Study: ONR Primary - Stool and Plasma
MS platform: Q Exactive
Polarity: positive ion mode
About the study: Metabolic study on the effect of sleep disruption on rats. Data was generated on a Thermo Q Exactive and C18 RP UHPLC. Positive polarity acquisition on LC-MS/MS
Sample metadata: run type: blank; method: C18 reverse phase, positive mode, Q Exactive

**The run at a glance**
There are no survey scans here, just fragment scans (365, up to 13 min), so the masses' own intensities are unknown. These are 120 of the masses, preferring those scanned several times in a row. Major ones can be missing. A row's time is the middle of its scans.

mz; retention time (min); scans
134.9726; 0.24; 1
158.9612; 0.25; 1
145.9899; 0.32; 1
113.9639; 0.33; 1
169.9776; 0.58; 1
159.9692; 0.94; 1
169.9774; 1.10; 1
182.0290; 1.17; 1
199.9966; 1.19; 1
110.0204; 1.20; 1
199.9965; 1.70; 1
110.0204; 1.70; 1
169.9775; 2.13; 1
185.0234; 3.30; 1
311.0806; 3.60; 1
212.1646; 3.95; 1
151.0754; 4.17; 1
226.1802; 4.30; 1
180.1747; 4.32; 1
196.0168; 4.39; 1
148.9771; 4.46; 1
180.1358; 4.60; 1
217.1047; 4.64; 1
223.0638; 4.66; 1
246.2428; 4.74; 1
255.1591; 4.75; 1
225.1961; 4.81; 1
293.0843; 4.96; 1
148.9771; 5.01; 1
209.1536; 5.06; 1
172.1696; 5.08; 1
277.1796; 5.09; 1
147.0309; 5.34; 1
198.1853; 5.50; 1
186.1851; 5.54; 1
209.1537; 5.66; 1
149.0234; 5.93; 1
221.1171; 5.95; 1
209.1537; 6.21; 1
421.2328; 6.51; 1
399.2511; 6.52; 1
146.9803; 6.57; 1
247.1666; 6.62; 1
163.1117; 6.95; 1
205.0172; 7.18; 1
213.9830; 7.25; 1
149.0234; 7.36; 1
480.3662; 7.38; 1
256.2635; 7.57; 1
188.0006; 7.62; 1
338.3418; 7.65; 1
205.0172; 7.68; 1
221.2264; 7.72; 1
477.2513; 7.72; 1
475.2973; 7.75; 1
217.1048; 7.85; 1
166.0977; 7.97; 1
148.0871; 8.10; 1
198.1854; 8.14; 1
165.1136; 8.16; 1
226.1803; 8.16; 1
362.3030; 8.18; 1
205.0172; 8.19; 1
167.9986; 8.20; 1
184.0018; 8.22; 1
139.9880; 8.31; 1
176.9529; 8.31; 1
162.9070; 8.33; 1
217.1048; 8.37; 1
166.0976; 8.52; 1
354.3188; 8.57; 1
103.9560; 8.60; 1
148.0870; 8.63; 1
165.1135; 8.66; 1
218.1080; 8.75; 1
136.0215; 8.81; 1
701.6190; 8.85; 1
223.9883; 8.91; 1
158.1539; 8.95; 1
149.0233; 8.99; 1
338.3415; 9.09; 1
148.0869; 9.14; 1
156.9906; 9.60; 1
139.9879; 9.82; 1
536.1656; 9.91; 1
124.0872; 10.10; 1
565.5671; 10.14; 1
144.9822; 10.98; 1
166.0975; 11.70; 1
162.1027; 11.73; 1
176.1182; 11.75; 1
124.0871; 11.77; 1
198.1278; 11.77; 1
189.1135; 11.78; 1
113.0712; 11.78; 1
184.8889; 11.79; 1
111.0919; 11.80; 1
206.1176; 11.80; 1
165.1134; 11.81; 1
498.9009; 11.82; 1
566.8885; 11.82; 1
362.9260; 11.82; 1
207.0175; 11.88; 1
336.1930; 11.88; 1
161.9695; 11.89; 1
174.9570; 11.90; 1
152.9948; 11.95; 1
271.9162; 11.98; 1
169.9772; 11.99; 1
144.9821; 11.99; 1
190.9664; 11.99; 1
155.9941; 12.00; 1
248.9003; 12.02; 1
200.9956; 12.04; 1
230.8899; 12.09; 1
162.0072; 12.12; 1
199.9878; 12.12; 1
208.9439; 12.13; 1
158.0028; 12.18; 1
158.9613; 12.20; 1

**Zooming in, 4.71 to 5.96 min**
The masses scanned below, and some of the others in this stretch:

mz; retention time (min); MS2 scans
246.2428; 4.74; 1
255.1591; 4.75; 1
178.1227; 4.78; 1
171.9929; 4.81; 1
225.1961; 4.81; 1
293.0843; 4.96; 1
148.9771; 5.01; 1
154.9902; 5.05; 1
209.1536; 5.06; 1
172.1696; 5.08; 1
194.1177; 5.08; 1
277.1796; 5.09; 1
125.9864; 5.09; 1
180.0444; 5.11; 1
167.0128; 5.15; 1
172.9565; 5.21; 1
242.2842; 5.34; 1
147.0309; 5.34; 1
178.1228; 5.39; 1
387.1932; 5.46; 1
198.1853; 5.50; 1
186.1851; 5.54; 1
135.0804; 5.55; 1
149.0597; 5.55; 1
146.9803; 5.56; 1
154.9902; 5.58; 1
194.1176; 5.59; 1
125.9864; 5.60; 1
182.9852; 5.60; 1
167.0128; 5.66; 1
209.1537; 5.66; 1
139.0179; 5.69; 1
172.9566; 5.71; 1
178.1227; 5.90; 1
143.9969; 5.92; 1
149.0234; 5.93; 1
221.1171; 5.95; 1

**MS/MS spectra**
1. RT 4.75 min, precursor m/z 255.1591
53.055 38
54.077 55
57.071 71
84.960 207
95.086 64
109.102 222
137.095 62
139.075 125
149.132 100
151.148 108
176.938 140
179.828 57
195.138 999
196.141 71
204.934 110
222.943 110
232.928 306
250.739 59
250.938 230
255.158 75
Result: Ion C14H23O4+, likely [M+H]+ of C14H22O4; structure open.

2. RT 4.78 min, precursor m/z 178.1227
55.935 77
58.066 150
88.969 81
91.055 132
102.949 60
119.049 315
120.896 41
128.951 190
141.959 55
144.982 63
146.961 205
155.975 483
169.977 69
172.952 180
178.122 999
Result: Ion formula C11H16NO+; adduct and structure open.

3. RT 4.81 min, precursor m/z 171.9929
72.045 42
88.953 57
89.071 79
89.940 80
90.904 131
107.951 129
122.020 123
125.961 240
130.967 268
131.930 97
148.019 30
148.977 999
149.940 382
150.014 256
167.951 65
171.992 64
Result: Reads as inorganic or metal-containing ion.

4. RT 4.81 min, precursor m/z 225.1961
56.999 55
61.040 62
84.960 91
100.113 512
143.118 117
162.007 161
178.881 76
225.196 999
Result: [M+H]+ of C13H24N2O, probably Dicyclohexylurea, O=C(NC1CCCCC1)NC1CCCCC1. Likely class: Organic carbonic acids and derivatives.
Ranked candidates for C13H24N2O [M+H]+:
Dicyclohexylurea, O=C(NC1CCCCC1)NC1CCCCC1, p=0.88
something else, p=0.12

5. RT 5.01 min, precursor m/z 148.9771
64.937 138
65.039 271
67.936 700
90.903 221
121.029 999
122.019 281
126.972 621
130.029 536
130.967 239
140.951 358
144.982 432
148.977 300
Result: Reads as inorganic or metal-containing ion. A better scan would help confirm this.

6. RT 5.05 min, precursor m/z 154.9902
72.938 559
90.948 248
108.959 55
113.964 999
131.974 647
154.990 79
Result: Reads as inorganic or metal-containing ion.

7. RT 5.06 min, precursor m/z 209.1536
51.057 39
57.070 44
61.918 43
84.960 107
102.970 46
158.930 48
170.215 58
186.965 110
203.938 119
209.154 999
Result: Best ion formula, uncertain: C13H21O2+. A better scan would help confirm this.

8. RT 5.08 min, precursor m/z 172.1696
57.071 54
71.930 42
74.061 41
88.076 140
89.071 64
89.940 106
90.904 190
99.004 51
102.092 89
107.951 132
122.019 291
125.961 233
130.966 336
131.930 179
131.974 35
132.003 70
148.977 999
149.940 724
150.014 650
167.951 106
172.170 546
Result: Ion C10H22NO+, likely [M+H]+ of C10H21NO; structure open. Some main peaks are unassigned, so the spectrum may be mixed.

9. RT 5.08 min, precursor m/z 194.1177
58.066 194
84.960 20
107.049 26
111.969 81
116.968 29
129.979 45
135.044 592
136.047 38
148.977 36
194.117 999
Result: Ion formula C11H16NO2+; adduct and structure open. A better scan would help confirm this.
Ranked candidates for C11H16NO2 [M]+:
(4-carboxyphenyl)methyl-trimethylazanium, C[N+](C)(C)Cc1ccc(C(=O)O)cc1, p=0.47
something else, p=0.53

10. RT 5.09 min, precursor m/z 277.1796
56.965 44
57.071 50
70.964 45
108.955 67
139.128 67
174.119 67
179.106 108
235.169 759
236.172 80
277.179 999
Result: Ion C17H25O3+, likely [M+H]+ of C17H24O3; structure open. A better scan would help confirm this.
Ranked candidates for C17H24O3 [M+H]+:
(2,6-ditert-butyl-4-formylphenyl) acetate, CC(=O)Oc1c(C(C)(C)C)cc(C=O)cc1C(C)(C)C, p=0.34
(2,4-ditert-butyl-6-formylphenyl) acetate, CC(=O)Oc1c(C=O)cc(C(C)(C)C)cc1C(C)(C)C, p=0.05
(3,6-ditert-butyl-2-formylphenyl) acetate, CC(=O)Oc1c(C(C)(C)C)ccc(C(C)(C)C)c1C=O, p=0.03
CC(=O)OC=C1C=C(C(C)(C)C)C(=O)C(C(C)(C)C)=C1, p=0.03
something else, p=0.55

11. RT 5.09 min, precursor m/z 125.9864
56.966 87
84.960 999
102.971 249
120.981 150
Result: Reads as calcium adduct ion (CaC3H4NO2+).

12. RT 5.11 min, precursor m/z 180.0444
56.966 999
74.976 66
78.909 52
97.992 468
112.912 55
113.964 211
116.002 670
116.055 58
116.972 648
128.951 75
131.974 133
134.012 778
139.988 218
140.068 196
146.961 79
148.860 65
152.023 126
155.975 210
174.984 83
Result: Reads as calcium adduct ion (CaC6H10N3O+).

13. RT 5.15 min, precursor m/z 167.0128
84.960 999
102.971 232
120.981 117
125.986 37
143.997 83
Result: Reads as inorganic or metal-containing ion.

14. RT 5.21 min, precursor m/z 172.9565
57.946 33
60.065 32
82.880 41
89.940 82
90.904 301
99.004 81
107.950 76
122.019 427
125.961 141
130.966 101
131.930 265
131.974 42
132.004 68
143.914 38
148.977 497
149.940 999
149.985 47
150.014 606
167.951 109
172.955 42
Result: Reads as inorganic or metal-containing ion.

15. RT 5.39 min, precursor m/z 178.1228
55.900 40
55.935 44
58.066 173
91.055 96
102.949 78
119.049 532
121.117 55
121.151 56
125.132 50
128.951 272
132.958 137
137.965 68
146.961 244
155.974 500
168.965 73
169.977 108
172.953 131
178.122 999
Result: Ion formula C11H16NO+; adduct and structure open.

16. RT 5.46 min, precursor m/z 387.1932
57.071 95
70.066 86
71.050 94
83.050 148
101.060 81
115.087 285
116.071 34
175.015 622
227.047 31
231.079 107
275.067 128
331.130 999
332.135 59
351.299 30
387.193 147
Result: Best ion formula, uncertain: C21H27N2O5+.

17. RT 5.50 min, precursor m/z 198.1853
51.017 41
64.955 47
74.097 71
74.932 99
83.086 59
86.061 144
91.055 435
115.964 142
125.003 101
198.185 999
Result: Ion C12H24NO+, likely [M+H]+ of C12H23NO; structure open.

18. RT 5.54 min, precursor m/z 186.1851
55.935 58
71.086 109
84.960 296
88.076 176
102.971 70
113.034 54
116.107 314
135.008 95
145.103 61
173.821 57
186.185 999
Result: Ion formula C11H24NO+; adduct and structure open. A better scan would help confirm this.

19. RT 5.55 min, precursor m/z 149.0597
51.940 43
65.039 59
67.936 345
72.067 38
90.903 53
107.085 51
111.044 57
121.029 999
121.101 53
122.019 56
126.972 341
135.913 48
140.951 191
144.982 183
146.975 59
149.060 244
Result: Best ion formula, uncertain: C9H9O2+.

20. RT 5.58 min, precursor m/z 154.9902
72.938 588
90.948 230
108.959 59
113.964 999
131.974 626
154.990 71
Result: Reads as inorganic or metal-containing ion.

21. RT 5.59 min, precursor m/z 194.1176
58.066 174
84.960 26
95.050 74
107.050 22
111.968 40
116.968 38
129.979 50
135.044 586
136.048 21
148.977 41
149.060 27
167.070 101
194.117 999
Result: Tentatively (4-carboxyphenyl)methyl-trimethylazanium, C[N+](C)(C)Cc1ccc(C(=O)O)cc1 (C11H16NO2, [M]+).
Ranked candidates for C11H16NO2 [M]+:
(4-carboxyphenyl)methyl-trimethylazanium, C[N+](C)(C)Cc1ccc(C(=O)O)cc1, p=0.55
(3-carboxyphenyl)methyl-trimethylazanium, C[N+](C)(C)Cc1cccc(C(=O)O)c1, p=0.06
something else, p=0.39

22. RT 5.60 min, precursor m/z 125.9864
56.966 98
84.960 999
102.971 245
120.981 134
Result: Reads as calcium adduct ion (CaC3H4NO2+).

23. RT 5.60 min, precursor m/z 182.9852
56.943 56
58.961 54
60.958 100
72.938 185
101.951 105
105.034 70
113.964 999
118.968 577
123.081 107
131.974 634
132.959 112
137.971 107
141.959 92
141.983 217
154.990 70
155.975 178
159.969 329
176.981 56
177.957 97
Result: Reads as inorganic or metal-containing ion.

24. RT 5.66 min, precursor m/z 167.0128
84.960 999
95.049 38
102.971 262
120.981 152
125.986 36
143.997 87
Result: Reads as inorganic or metal-containing ion.

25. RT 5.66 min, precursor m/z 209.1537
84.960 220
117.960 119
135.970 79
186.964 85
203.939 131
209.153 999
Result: Best ion formula, uncertain: C13H21O2+.

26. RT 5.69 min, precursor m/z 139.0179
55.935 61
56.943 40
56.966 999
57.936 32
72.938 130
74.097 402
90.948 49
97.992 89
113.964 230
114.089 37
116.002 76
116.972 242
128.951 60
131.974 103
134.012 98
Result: Reads as inorganic or metal-containing ion.

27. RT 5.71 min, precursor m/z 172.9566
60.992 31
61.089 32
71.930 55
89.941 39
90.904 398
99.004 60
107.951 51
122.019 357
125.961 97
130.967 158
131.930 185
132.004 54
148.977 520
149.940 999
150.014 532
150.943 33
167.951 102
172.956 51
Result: Reads as inorganic or metal-containing ion.

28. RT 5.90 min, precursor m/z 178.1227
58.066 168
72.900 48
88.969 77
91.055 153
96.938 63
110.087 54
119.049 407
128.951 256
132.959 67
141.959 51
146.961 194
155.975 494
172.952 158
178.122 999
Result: Ion formula C11H16NO+; adduct and structure open.

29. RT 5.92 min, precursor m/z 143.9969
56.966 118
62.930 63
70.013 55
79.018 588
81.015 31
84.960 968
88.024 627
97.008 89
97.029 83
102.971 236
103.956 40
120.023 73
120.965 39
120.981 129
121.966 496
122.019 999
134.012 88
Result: No confident match or formula.

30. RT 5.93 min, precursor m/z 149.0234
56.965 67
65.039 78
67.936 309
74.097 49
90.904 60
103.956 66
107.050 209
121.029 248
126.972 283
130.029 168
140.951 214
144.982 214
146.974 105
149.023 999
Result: Ion formula C8H5O3+; adduct and structure open. A better scan would help confirm this.

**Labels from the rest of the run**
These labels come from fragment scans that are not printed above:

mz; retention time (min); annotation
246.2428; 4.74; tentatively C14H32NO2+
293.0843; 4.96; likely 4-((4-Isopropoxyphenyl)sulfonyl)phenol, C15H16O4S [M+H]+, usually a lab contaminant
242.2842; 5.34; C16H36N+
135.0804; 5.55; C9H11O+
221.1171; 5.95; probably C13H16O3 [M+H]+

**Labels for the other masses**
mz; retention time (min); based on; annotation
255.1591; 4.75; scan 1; probably C14H22O4 [M+H]+
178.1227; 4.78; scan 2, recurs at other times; probably C11H16NO+ (perhaps background, or a peak's tail)
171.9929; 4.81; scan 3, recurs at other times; probably an inorganic or metal-containing ion (perhaps background, or a peak's tail)
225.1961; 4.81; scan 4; likely Dicyclohexylurea, C13H24N2O [M+H]+, usually a lab contaminant
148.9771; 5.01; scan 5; probably an inorganic or metal-containing ion
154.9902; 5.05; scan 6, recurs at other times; probably an inorganic or metal-containing ion (perhaps background, or a peak's tail)
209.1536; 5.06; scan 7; tentatively C13H21O2+
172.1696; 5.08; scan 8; probably C10H21NO [M+H]+ (the spectrum may be mixed)
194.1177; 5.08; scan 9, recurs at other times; probably C11H16NO2+ (perhaps background, or a peak's tail)
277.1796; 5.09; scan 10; probably C17H24O3 [M+H]+
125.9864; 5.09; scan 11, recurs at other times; probably a calcium adduct ion (perhaps background, or a peak's tail)
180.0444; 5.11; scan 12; probably a calcium adduct ion
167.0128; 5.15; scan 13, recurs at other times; probably an inorganic or metal-containing ion (perhaps background, or a peak's tail)
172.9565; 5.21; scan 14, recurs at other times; probably an inorganic or metal-containing ion (perhaps background, or a peak's tail)
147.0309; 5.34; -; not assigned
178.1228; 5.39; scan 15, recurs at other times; probably C11H16NO+ (perhaps background, or a peak's tail)
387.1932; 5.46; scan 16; tentatively C21H27N2O5+
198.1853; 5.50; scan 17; probably C12H23NO [M+H]+
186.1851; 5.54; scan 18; probably C11H24NO+
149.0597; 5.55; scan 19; tentatively C9H9O2+
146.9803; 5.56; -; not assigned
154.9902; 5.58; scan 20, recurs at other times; probably an inorganic or metal-containing ion (perhaps background, or a peak's tail)
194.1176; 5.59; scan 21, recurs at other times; tentatively (4-carboxyphenyl)methyl-trimethylazanium, C11H16NO2 [M]+, usually a lab contaminant (perhaps background, or a peak's tail)
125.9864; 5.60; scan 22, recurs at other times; probably a calcium adduct ion (perhaps background, or a peak's tail)
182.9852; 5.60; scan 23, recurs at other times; probably an inorganic or metal-containing ion (perhaps background, or a peak's tail)
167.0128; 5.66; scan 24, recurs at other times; probably an inorganic or metal-containing ion (perhaps background, or a peak's tail)
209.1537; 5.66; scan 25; tentatively C13H21O2+
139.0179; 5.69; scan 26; probably an inorganic or metal-containing ion
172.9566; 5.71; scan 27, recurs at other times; probably an inorganic or metal-containing ion (perhaps background, or a peak's tail)
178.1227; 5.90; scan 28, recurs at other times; probably C11H16NO+ (perhaps background, or a peak's tail)
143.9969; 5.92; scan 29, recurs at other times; not assigned (perhaps background, or a peak's tail)
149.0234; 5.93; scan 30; probably C8H5O3+